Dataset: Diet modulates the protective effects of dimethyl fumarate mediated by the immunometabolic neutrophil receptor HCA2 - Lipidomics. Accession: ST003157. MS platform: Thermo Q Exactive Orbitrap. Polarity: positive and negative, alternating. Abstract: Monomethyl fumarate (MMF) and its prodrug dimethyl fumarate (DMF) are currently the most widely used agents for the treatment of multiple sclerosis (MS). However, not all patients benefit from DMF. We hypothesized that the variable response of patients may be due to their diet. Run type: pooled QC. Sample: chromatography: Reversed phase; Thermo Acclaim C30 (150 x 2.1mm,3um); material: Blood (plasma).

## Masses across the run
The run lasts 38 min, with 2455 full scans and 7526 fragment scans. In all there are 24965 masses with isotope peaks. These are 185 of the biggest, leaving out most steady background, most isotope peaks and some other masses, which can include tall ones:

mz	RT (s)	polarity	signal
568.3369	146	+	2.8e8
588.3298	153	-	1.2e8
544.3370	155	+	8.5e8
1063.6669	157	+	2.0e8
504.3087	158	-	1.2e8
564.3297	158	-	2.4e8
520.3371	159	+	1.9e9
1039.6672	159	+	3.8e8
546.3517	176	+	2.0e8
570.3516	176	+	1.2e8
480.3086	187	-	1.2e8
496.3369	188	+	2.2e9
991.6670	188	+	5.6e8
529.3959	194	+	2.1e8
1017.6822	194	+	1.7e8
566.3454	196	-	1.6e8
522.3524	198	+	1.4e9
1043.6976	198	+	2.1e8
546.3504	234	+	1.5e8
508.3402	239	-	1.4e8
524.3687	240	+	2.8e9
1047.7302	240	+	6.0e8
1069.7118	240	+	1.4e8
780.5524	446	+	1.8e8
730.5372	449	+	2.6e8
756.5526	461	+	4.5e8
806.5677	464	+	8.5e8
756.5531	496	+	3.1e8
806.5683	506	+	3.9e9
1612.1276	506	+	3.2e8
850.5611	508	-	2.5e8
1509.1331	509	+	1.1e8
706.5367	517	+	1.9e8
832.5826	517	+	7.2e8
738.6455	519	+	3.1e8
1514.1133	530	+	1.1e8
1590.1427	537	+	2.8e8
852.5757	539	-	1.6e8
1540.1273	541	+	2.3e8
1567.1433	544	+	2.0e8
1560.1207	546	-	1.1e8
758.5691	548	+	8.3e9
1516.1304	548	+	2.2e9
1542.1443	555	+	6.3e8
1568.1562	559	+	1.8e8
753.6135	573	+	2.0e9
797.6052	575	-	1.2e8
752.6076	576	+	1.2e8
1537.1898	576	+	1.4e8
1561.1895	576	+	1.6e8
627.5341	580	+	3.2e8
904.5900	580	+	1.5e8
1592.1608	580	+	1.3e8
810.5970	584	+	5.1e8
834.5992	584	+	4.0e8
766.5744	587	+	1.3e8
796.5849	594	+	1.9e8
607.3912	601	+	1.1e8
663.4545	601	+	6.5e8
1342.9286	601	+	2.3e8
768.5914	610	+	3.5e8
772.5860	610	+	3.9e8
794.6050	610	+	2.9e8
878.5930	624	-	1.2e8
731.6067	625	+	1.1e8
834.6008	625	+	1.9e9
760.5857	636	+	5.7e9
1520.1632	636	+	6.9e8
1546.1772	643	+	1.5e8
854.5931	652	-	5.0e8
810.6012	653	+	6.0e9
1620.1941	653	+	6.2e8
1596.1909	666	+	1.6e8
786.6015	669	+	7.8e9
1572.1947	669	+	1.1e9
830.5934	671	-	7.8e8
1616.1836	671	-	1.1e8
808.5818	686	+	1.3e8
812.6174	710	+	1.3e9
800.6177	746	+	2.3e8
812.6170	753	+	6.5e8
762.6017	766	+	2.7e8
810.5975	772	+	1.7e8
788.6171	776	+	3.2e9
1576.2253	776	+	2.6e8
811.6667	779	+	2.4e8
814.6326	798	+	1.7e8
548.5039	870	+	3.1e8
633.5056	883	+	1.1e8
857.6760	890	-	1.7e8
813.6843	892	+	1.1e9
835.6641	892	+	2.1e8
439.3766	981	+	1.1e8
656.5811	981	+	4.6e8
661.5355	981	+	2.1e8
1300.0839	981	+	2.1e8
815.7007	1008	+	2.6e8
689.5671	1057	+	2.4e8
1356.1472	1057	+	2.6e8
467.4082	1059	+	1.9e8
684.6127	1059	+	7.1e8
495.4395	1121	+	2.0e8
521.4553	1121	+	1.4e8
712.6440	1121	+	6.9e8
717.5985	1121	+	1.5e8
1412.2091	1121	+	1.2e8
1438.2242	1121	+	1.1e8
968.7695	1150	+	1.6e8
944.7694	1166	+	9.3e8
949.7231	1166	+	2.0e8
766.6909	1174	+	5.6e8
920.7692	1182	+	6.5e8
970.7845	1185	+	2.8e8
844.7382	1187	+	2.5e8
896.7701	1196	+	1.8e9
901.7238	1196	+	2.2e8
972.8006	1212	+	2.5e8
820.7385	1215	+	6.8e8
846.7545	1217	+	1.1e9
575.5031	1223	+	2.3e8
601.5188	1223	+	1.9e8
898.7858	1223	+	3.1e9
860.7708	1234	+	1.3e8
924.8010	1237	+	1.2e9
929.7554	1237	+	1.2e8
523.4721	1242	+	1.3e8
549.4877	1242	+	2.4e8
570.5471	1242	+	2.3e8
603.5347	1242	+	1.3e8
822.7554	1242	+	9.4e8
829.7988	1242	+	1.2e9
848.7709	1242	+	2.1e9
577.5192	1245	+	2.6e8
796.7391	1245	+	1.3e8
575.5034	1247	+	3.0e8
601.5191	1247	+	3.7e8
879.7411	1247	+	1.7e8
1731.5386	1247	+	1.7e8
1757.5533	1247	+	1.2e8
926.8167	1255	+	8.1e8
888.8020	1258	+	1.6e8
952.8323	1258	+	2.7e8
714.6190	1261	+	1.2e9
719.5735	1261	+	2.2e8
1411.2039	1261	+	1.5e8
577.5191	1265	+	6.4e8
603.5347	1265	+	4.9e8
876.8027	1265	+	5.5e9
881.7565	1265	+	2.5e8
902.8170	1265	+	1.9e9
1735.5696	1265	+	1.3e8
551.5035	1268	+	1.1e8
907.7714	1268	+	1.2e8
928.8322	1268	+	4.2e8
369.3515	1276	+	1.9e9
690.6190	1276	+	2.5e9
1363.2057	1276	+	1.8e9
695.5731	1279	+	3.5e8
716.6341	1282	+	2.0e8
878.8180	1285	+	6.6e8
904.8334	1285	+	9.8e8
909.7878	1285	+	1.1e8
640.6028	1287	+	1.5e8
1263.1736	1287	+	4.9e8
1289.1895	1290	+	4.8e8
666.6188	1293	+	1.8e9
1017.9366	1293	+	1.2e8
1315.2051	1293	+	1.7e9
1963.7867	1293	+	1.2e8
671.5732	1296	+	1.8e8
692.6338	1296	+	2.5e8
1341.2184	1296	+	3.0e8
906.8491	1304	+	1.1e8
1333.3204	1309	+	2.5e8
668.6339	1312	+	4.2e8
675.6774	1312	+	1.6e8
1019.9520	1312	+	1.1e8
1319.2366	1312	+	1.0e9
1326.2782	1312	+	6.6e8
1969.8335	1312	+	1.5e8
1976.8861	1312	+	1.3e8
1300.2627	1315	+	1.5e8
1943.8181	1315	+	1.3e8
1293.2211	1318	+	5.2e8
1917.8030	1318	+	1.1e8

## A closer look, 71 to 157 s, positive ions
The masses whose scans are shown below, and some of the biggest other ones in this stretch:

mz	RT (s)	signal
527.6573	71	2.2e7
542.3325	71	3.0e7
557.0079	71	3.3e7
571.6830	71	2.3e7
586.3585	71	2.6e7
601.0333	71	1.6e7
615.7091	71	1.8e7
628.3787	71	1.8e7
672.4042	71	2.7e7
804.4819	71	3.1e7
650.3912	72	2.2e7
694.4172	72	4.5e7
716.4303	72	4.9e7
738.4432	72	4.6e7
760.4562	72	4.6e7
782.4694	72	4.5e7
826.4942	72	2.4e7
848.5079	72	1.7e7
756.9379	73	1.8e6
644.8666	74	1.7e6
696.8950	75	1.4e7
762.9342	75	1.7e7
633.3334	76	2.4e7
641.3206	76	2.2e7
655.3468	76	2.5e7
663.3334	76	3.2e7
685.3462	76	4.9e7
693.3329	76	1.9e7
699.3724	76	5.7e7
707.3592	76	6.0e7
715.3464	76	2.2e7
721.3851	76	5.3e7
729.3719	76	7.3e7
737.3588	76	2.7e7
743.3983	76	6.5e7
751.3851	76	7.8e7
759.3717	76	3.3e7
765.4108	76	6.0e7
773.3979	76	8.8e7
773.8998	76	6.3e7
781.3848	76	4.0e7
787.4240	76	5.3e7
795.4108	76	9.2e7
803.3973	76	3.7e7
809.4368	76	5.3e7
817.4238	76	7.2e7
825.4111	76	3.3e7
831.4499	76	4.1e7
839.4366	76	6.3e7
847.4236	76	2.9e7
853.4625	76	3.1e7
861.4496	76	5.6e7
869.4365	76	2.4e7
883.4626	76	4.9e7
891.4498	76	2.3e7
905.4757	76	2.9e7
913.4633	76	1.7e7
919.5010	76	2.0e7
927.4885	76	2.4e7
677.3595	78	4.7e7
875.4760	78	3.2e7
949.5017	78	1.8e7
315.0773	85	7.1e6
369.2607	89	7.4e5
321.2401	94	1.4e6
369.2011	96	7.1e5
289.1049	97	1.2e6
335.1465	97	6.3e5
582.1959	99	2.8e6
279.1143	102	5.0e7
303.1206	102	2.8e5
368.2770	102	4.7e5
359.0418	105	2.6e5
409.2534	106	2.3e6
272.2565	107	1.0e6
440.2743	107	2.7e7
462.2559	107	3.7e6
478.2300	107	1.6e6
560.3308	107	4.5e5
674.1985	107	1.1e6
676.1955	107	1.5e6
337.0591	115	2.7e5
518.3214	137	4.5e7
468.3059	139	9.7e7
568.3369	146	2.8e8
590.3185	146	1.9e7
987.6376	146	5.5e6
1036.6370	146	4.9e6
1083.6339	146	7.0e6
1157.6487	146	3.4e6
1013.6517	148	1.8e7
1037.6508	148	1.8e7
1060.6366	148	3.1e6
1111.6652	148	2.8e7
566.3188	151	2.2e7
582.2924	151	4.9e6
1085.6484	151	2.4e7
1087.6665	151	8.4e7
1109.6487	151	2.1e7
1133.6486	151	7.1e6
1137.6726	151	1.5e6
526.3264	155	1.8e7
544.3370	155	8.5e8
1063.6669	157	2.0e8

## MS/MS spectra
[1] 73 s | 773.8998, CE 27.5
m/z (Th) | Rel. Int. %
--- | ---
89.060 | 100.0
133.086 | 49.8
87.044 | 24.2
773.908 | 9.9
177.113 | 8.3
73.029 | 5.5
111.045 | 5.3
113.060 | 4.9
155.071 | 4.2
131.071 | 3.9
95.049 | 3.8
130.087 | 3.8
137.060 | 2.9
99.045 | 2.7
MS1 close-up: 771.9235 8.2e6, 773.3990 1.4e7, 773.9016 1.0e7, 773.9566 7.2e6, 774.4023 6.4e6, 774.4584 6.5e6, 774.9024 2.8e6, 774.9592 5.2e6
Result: Small ions: 89.060 C4H9O2+, 87.044 C4H7O2+, 73.029 C3H5O2+. No confident formula. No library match.

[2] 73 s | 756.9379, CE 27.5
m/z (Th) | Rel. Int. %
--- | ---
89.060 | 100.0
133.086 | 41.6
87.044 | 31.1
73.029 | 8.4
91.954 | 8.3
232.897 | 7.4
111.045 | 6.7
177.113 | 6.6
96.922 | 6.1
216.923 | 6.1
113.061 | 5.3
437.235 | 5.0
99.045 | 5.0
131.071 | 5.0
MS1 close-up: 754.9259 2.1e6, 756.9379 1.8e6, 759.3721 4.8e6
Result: Small ions: 113.061 C6H9O2+, 89.060 C4H9O2+, 87.044 C4H7O2+, 73.029 C3H5O2+. No confident formula. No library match.

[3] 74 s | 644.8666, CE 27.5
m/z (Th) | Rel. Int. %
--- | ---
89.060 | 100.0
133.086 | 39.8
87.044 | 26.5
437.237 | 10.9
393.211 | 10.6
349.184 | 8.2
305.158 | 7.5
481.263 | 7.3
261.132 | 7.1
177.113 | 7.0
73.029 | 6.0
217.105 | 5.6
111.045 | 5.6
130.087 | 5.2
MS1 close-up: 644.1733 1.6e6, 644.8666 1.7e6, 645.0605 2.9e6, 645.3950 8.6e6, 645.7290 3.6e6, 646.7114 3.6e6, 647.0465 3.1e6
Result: Small ions: 89.060 C4H9O2+, 87.044 C4H7O2+, 73.029 C3H5O2+. No confident formula. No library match. The spectrum may be mixed.

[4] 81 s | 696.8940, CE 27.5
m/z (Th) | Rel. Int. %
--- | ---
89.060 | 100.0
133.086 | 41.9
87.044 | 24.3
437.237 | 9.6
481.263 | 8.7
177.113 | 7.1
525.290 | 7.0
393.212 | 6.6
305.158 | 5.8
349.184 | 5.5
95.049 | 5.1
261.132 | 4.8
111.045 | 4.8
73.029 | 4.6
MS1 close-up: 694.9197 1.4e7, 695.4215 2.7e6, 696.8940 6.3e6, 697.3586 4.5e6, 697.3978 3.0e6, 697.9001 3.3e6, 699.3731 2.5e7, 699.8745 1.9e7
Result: Reads as multiply charged ion. Another ion of the same compound would help confirm this.

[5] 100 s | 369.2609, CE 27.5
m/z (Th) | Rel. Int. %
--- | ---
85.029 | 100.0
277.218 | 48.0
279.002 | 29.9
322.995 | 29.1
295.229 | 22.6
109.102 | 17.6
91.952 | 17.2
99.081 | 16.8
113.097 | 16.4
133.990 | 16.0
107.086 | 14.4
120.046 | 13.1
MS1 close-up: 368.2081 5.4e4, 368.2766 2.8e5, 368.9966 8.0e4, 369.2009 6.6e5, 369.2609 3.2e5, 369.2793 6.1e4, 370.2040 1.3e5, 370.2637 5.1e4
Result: Small ions: 109.102 C8H13+, 107.086 C8H11+, 85.029 C4H5O2+. Formula candidates: C21H37O5+, score 0.09. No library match. The spectrum may be mixed.

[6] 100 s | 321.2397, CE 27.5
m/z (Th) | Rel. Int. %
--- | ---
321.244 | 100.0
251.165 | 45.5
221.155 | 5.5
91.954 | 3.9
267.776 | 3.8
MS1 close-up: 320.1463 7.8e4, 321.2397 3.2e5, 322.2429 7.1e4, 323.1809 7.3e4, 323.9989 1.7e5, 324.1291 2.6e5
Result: Ion formula probably C20H33O3+.
Fragment ions:
  m/z 221.155 C14H21O2+
  m/z 251.165 C15H23O3+
  m/z 321.244 precursor

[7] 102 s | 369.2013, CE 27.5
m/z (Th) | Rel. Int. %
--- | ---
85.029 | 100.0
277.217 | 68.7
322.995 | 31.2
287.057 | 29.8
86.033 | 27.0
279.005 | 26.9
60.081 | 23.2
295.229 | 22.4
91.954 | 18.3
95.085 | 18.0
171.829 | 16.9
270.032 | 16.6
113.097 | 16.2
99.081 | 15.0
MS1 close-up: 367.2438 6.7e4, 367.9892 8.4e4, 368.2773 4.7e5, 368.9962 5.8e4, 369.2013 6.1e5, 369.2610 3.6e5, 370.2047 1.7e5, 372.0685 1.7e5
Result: Small ions: 95.085 C7H11+, 85.029 C4H5O2+, 60.081 C3H10N+. No confident formula. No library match.

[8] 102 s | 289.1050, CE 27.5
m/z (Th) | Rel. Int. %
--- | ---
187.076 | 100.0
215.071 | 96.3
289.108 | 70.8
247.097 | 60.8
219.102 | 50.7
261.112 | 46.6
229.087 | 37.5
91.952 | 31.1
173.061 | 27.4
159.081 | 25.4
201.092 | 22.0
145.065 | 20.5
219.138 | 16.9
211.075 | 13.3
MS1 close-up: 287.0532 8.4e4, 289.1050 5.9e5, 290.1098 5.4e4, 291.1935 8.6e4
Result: Ion formula probably C16H17O5+.
Fragment ions:
  m/z 145.065 C10H9O+
  m/z 159.081 C11H11O+
  m/z 173.061 C11H9O2+
  m/z 187.076 C12H11O2+
  m/z 201.092 C13H13O2+
  m/z 211.075 C14H11O2+
  m/z 215.071 C13H11O3+
  m/z 219.102 C13H15O3+
  m/z 229.087 C14H13O3+
  m/z 247.097 C14H15O4+
  m/z 261.112 C15H17O4+
  m/z 289.108 precursor

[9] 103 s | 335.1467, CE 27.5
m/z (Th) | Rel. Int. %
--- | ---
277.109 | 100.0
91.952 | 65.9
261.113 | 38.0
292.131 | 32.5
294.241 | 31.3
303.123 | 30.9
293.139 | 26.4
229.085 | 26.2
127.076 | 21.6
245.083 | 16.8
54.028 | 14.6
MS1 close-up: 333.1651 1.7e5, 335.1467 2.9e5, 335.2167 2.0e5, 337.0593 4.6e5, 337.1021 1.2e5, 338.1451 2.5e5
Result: Losses from the precursor: CH4O to 303.123, C2H2O to 293.139. Small ions: 127.076 C7H11O2+. No confident formula. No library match.

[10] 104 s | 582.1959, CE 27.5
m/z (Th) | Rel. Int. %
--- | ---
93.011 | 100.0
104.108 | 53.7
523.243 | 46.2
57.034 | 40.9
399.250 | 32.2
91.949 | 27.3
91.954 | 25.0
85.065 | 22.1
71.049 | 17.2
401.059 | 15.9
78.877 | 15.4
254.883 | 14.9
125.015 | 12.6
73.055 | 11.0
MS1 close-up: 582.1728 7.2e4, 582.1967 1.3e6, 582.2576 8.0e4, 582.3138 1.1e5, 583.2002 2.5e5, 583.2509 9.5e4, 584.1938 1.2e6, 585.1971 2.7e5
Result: Small ions: 104.108 C5H14NO+, 57.034 C3H5O+. No confident formula. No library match.

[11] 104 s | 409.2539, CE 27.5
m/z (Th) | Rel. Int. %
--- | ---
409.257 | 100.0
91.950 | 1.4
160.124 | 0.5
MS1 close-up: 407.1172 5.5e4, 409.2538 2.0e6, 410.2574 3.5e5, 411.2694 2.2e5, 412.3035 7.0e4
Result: Ion formula probably C21H38NaO6+. Another ion of the same compound would help confirm this.

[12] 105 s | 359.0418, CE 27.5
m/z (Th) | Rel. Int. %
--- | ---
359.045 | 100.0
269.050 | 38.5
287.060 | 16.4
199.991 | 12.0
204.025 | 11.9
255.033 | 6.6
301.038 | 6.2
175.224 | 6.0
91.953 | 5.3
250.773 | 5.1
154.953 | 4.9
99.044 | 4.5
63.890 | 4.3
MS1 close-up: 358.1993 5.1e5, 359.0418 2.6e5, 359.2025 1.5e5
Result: Formula candidates: C12H18NaO7P2+, score 0.16. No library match.

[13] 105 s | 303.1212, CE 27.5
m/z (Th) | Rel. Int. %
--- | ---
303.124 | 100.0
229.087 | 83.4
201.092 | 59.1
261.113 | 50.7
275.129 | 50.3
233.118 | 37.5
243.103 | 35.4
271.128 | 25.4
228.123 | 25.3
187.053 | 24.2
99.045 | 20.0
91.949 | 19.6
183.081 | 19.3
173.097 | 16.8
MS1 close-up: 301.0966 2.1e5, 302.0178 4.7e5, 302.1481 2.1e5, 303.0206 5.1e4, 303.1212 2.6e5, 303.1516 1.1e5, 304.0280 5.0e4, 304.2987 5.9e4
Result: Losses from the precursor: CO to 275.129, C2H2O to 261.113. No confident formula. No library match.

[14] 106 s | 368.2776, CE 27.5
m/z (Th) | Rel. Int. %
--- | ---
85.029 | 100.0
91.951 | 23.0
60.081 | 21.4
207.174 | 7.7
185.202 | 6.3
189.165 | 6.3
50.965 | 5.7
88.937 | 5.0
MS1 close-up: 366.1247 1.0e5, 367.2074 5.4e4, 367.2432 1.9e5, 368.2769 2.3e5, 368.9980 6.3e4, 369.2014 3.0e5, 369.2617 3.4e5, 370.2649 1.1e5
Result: Small ions: 85.029 C4H5O2+, 60.081 C3H10N+. Formula candidates: C21H38NO4+, score 0.26. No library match.

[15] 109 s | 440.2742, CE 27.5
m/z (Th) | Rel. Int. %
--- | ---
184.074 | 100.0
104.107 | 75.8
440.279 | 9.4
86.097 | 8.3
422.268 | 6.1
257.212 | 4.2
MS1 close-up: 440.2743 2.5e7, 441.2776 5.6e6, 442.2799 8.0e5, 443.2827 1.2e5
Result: Level 3: C20H42NO7P | [M+H]+ | LPC 12:0 or isomer. (lysophosphatidylcholine).
Fragment ions:
  m/z 86.097 C5H12N+
  m/z 104.107 C5H14NO+
  m/z 184.074 C5H15NO4P+
  m/z 257.212 C15H29O3+
  m/z 440.279 precursor

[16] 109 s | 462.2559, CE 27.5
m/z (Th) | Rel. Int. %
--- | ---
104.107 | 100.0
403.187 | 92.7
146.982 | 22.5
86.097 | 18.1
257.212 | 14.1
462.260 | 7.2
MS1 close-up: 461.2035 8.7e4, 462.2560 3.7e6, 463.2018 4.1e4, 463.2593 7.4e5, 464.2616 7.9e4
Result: Appears at about the same time as scan 15, and together they fit one molecule, C20H42NO7P, as [M+H]+ there and [M+Na]+ here. Likely the lipid LPC 12:0 (C20H42NO7P, [M+Na]+).
Fragment ions:
  m/z 86.097 C5H12N+
  m/z 104.107 C5H14NO+
  m/z 146.982 C2H5NaO4P+
  m/z 257.212 C15H29O3+
  m/z 403.187 C17H33NaO7P+
  m/z 462.260 precursor

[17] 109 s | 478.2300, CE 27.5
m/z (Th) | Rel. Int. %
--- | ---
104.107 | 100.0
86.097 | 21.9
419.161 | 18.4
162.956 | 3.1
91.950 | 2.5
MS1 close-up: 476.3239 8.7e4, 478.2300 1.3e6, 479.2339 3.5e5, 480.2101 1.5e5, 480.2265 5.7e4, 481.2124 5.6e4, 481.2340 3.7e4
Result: Elutes with scan 16, and together they fit one molecule, C20H42NO7P, as [M+Na]+ there and [M+K]+ here. From this scan alone: Small ions: 104.107 C5H14NO+, 86.097 C5H12N+. No confident formula. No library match.

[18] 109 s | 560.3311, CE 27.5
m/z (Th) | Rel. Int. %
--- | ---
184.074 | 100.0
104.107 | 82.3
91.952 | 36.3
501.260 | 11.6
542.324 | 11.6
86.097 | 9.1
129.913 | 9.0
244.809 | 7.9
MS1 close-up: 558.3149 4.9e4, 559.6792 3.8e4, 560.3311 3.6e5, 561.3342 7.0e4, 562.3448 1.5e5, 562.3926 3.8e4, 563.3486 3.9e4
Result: Losses from the precursor: H2O to 542.324, C3H9N to 501.260. Small ions: 104.107 C5H14NO+, 86.097 C5H12N+. No confident formula. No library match.

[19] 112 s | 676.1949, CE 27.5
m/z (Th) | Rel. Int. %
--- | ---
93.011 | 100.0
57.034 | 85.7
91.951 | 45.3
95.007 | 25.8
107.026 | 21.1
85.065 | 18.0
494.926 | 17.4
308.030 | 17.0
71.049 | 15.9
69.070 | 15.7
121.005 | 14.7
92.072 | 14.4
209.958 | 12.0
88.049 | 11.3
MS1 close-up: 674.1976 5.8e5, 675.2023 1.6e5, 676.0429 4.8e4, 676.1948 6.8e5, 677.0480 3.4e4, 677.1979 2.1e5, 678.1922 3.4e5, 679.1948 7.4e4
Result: Small ions: 92.072 C3H10NO2+, 69.070 C5H9+, 57.034 C3H5O+. No confident formula. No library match.

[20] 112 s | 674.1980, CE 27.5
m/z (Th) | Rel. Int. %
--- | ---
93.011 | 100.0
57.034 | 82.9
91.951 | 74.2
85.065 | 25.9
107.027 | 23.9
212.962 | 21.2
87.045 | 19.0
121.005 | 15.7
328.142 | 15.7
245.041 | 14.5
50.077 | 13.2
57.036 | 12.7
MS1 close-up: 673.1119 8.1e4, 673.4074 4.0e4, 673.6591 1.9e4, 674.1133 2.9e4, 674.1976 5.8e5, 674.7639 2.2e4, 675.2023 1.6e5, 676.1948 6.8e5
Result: Small ions: 87.045 C4H7O2+, 57.034 C3H5O+. No confident formula. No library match.

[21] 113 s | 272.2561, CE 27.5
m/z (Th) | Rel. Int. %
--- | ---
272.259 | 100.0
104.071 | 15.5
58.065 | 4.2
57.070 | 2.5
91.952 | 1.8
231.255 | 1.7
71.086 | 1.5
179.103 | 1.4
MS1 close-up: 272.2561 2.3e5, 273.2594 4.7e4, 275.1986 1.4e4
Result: [M+H]+ of C16H33NO2; probably 2-(Dodecyldimethylammonio)acetate, CCCCCCCCCCCC[N+](C)(C)CC(=O)[O-] or a near isomer. Likely class: Carboxylic acids and derivatives.
Fragment ions:
  m/z 57.070 C4H9+
  m/z 58.065 C3H8N+
  m/z 71.086 C5H11+
  m/z 104.071 C4H10NO2+
  m/z 272.259 precursor

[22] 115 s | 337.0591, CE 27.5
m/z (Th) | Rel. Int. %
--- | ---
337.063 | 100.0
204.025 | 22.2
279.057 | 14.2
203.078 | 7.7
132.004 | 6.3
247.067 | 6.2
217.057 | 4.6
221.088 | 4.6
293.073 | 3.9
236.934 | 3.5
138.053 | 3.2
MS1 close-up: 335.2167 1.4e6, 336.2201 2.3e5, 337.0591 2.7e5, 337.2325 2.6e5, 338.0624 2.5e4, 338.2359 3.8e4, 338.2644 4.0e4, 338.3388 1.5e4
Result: No confident formula. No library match. The spectrum may be mixed.

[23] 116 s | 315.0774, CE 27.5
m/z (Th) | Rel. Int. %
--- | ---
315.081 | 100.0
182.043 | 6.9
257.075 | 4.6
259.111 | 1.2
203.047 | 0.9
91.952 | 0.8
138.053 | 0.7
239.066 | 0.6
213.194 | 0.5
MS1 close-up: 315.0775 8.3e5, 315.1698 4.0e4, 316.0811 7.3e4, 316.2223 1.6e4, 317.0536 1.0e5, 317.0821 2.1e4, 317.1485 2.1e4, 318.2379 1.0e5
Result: [M+Na]+ of C10H16N2O8, probably EDTA, O=C(O)CN(CCN(CC(=O)O)CC(=O)O)CC(=O)O.
Fragment ions:
  m/z 138.053 C5H9NNaO2+
  m/z 182.043 C6H9NNaO4+
  m/z 257.075 C8H14N2NaO6+
  m/z 315.081 precursor
Ranked candidates for C10H16N2O8 [M+Na]+:
  EDTA, O=C(O)CN(CCN(CC(=O)O)CC(=O)O)CC(=O)O, p=0.71
  other, p=0.29

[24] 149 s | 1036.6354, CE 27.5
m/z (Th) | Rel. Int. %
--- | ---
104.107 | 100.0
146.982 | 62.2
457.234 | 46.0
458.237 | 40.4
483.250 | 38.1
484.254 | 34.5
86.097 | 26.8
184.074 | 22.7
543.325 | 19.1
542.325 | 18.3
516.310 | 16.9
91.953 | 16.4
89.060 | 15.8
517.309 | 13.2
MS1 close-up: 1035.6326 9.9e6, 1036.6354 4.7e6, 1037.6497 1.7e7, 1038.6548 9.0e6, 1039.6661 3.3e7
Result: Small ions: 104.107 C5H14NO+, 89.060 C4H9O2+, 86.097 C5H12N+. No confident formula. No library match.

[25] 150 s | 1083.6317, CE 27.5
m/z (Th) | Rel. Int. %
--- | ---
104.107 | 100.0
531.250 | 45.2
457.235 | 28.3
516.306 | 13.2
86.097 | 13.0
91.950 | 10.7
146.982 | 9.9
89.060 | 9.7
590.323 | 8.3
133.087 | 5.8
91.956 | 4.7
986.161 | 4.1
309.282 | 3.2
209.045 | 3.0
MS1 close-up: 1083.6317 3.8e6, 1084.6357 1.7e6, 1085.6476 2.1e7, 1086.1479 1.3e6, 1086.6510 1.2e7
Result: Small ions: 104.107 C5H14NO+, 89.060 C4H9O2+, 86.097 C5H12N+. No confident formula. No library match.

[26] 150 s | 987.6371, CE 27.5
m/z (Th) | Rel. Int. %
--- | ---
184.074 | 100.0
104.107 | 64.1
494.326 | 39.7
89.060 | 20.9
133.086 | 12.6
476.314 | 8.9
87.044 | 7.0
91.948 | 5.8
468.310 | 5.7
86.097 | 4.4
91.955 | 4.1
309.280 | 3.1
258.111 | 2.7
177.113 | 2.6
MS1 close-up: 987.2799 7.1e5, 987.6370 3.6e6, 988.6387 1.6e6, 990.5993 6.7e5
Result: Small ions: 104.107 C5H14NO+, 89.060 C4H9O2+, 87.044 C4H7O2+. No confident formula. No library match.

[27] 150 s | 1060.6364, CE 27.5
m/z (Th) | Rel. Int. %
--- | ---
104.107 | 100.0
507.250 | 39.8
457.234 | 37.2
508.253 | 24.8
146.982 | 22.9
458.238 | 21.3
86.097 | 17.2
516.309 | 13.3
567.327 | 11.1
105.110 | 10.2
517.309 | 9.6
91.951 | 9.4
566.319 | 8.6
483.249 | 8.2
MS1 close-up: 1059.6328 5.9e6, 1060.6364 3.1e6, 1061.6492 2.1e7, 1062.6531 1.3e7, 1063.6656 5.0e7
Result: Small ions: 104.107 C5H14NO+, 86.097 C5H12N+. No confident formula. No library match.

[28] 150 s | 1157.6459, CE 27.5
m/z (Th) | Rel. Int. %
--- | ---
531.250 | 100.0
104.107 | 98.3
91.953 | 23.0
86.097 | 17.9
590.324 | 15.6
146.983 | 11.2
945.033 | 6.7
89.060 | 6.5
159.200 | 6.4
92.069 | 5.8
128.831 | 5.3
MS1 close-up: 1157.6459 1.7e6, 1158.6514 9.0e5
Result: Ion formula probably C60H100N2NaO14P2+. Another ion of the same compound would help confirm this. Some main peaks are unassigned, so the spectrum may be mixed.

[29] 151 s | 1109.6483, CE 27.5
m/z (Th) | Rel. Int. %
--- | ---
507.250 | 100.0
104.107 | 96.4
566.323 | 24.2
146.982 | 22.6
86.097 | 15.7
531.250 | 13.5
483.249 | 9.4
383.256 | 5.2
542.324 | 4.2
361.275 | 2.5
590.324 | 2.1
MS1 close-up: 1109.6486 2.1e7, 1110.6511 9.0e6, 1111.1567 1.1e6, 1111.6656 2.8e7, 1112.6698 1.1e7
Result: Ion formula probably C56H100N2NaO14P2+.
Fragment ions:
  m/z 86.097 C5H12N+
  m/z 104.107 C5H14NO+
  m/z 146.982 C2H5NaO4P+

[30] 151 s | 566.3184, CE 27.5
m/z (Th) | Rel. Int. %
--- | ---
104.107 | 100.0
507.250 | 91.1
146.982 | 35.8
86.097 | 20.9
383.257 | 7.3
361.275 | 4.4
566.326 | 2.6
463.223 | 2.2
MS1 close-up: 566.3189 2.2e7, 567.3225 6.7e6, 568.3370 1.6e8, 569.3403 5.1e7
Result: Tentatively the lipid LPC 20:4 (C28H50NO7P, [M+Na]+).
Fragment ions:
  m/z 86.097 C5H12N+
  m/z 104.107 C5H14NO+
  m/z 146.982 C2H5NaO4P+
  m/z 507.250 C25H41NaO7P+
  m/z 566.326 precursor

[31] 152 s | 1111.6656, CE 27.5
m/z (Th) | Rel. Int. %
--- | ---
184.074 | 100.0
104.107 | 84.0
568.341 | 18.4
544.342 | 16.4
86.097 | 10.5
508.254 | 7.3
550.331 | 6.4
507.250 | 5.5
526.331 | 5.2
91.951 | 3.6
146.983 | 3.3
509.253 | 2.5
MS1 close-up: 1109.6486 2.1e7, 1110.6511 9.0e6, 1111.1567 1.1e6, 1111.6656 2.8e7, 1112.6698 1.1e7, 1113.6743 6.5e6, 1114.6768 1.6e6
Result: Ion formula probably C56H100N2NaO14P2+. The selected precursor is its M+2 isotope peak.

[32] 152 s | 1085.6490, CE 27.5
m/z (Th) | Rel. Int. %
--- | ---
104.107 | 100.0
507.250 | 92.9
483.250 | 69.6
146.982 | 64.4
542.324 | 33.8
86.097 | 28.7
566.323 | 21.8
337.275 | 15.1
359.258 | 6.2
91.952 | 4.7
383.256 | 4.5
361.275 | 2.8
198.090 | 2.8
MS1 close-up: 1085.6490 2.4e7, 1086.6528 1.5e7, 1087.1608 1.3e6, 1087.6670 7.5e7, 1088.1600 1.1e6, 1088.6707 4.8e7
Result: Ion formula probably C54H100N2NaO14P2+.
Fragment ions:
  m/z 86.097 C5H12N+
  m/z 104.107 C5H14NO+
  m/z 146.982 C2H5NaO4P+

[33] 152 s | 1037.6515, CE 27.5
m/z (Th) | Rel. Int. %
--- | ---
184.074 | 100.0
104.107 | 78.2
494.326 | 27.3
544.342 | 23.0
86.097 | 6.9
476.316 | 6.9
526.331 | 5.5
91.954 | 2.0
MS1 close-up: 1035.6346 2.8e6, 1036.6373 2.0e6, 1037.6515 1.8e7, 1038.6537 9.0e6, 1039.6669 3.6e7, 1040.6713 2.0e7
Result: Small ions: 104.107 C5H14NO+, 86.097 C5H12N+. No confident formula. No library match.

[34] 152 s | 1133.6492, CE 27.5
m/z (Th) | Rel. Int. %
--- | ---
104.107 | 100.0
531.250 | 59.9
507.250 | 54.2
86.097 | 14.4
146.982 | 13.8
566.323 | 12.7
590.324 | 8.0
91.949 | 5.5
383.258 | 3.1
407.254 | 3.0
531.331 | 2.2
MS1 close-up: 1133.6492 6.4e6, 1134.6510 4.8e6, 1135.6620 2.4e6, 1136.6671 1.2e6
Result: Small ions: 104.107 C5H14NO+, 86.097 C5H12N+. No confident formula. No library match.

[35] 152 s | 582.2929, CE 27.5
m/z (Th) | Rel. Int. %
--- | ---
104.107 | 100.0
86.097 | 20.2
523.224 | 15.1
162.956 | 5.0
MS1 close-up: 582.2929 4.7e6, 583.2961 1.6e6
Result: Comes out with scan 30, and together they fit one molecule, C28H50NO7P, as [M+Na]+ there and [M+K]+ here. From this scan alone: Losses from the precursor: C3H9N to 523.224. Small ions: 104.107 C5H14NO+, 86.097 C5H12N+. No confident formula. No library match.

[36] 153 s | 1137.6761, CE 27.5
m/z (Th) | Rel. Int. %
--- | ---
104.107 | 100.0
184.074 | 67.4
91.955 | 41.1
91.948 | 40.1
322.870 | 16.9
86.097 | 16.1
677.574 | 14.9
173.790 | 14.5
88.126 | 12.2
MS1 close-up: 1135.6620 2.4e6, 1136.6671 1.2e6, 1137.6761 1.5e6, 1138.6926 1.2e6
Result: Ion formula probably C60H101N2O14P2+. The selected precursor is its M+2 isotope peak.

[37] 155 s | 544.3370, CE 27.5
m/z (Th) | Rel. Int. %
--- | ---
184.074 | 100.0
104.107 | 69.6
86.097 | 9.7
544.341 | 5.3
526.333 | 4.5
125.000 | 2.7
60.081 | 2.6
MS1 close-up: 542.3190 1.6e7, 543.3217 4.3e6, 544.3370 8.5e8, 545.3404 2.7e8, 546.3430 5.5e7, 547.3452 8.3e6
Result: Elutes with scan 30, and the two masses fit one molecule, C28H50NO7P, as [M+Na]+ there and [M+H]+ here. Level 3: LPC 20:4 | C28H50NO7P | [M+H]+.
Fragment ions:
  m/z 86.097 C5H12N+
  m/z 104.107 C5H14NO+
  m/z 184.074 C5H15NO4P+
  m/z 526.333 C28H49NO6P+
  m/z 544.341 precursor

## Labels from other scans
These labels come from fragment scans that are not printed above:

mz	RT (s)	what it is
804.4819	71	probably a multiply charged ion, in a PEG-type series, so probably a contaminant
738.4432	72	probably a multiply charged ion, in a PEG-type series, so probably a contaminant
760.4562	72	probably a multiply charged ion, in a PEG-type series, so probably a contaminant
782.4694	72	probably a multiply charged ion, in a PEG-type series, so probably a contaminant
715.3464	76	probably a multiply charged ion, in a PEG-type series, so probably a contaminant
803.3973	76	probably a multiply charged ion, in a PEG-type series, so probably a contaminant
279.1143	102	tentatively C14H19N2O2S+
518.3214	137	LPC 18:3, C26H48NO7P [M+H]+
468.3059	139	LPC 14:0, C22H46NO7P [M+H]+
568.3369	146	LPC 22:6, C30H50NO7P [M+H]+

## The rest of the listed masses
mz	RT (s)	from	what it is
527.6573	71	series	likely an ethoxylated polymer, in a series with steps of C2H4O
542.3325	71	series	likely an ethoxylated polymer, in a series with steps of C2H4O
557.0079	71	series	likely an ethoxylated polymer, in a series with steps of C2H4O
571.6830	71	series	likely an ethoxylated polymer, in a series with steps of C2H4O
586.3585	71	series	likely an ethoxylated polymer, in a series with steps of C2H4O
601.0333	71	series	likely an ethoxylated polymer, in a series with steps of C2H4O
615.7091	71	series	likely an ethoxylated polymer, in a series with steps of C2H4O
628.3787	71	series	likely an ethoxylated polymer, in a series with steps of C2H4O
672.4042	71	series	likely an ethoxylated polymer, in a series with steps of C2H4O
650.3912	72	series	likely an ethoxylated polymer, in a series with steps of C2H4O
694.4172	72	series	likely an ethoxylated polymer, in a series with steps of C2H4O
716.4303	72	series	likely an ethoxylated polymer, in a series with steps of C2H4O
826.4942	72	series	likely an ethoxylated polymer, in a series with steps of C2H4O
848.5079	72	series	likely an ethoxylated polymer, in a series with steps of C2H4O
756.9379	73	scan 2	unknown
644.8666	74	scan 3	unknown
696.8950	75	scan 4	probably a multiply charged ion, in a PEG-type series, so probably a contaminant
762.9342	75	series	likely an ethoxylated polymer, in a series with steps of C2H4O
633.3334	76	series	likely an ethoxylated polymer, in a series with steps of C2H4O
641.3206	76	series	likely an ethoxylated polymer, in a series with steps of C2H4O
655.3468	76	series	likely an ethoxylated polymer, in a series with steps of C2H4O
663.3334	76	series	likely an ethoxylated polymer, in a series with steps of C2H4O
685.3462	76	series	likely an ethoxylated polymer, in a series with steps of C2H4O
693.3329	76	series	likely an ethoxylated polymer, in a series with steps of C2H4O
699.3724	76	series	likely an ethoxylated polymer, in a series with steps of C2H4O
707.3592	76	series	likely an ethoxylated polymer, in a series with steps of C2H4O
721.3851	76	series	likely an ethoxylated polymer, in a series with steps of C2H4O
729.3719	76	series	likely an ethoxylated polymer, in a series with steps of C2H4O
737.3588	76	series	likely an ethoxylated polymer, in a series with steps of C2H4O
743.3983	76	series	likely an ethoxylated polymer, in a series with steps of C2H4O
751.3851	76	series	likely an ethoxylated polymer, in a series with steps of C2H4O
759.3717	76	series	likely an ethoxylated polymer, in a series with steps of C2H4O
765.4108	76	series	likely an ethoxylated polymer, in a series with steps of C2H4O
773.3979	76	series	likely an ethoxylated polymer, in a series with steps of C2H4O
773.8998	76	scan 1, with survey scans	probably an isotope peak of 773.3979
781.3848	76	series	likely an ethoxylated polymer, in a series with steps of C2H4O
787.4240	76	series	likely an ethoxylated polymer, in a series with steps of C2H4O
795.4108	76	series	likely an ethoxylated polymer, in a series with steps of C2H4O
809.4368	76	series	likely an ethoxylated polymer, in a series with steps of C2H4O
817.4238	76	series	likely an ethoxylated polymer, in a series with steps of C2H4O
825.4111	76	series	likely an ethoxylated polymer, in a series with steps of C2H4O
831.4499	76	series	likely an ethoxylated polymer, in a series with steps of C2H4O
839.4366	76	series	likely an ethoxylated polymer, in a series with steps of C2H4O
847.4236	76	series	likely an ethoxylated polymer, in a series with steps of C2H4O
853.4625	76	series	likely an ethoxylated polymer, in a series with steps of C2H4O
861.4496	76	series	likely an ethoxylated polymer, in a series with steps of C2H4O
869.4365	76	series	likely an ethoxylated polymer, in a series with steps of C2H4O
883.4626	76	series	likely an ethoxylated polymer, in a series with steps of C2H4O
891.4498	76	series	likely an ethoxylated polymer, in a series with steps of C2H4O
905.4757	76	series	likely an ethoxylated polymer, in a series with steps of C2H4O
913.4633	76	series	likely an ethoxylated polymer, in a series with steps of C2H4O
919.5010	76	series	likely an ethoxylated polymer, in a series with steps of C2H4O
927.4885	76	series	likely an ethoxylated polymer, in a series with steps of C2H4O
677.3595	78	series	likely an ethoxylated polymer, in a series with steps of C2H4O
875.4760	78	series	likely an ethoxylated polymer, in a series with steps of C2H4O
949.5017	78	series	likely an ethoxylated polymer, in a series with steps of C2H4O
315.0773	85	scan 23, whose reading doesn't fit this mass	unknown
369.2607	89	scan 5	unknown
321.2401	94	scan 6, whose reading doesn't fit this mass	unknown
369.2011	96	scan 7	unknown
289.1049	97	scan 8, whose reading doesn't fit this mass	unknown
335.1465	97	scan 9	unknown
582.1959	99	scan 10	unknown
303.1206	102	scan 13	unknown
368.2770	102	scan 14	unknown
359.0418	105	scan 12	unknown
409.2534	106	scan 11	tentatively C21H38NaO6+
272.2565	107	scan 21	likely 2-(Dodecyldimethylammonio)acetate or an isomer, C16H33NO2 [M+H]+, usually a lab contaminant
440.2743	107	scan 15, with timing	probably [M+H]+ of the molecule that gives 462.2559 (likely LPC 12:0), often an added standard
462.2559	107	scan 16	likely LPC 12:0, C20H42NO7P [M+Na]+, often an added standard
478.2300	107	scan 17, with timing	probably [M+K]+ of the molecule that gives 462.2559 (likely LPC 12:0), often an added standard
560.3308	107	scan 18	unknown
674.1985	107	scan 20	unknown
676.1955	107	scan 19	unknown
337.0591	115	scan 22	unknown
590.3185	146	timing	probably [M+Na]+ of the molecule that gives 568.3369 (LPC 22:6)
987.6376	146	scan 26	unknown
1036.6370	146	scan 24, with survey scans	probably an isotope peak of 1035.6340
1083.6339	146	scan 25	unknown
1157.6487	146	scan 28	tentatively C60H100N2NaO14P2+ (the spectrum may be mixed)
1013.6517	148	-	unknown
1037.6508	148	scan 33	unknown
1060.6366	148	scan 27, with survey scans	probably an isotope peak of 1059.6329
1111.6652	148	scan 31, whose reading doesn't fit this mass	unknown
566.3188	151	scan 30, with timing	probably [M+Na]+ of the molecule that gives 544.3370 (LPC 20:4)
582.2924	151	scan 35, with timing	probably [M+K]+ of the molecule that gives 544.3370 (LPC 20:4)
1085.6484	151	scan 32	tentatively C54H100N2NaO14P2+
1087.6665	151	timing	probably [2M+H]+ of the molecule that gives 544.3370 (LPC 20:4)
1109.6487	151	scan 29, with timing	probably [2M+Na]+ of the molecule that gives 544.3370 (LPC 20:4)
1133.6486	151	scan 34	unknown
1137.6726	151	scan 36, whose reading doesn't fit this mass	unknown
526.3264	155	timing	probably [M+H-H2O]+ of the molecule that gives 544.3370 (LPC 20:4)
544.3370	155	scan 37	LPC 20:4, C28H50NO7P [M+H]+
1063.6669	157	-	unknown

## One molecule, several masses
- At 107 s, 3 masses probably come from one molecule, likely LPC 12:0 (C20H42NO7P), often an added standard: 462.2559 [M+Na]+, 440.2743 [M+H]+ and 478.2300 [M+K]+.
- At 146 s, 2 masses probably come from one molecule, LPC 22:6 (C30H50NO7P): 568.3369 [M+H]+ and 590.3185 [M+Na]+.
- At 155 s, 6 masses probably come from one molecule, LPC 20:4 (C28H50NO7P): 544.3370 [M+H]+, 566.3188 [M+Na]+, 582.2924 [M+K]+, 526.3264 [M+H-H2O]+, 1087.6665 [2M+H]+ and 1109.6487 [2M+Na]+.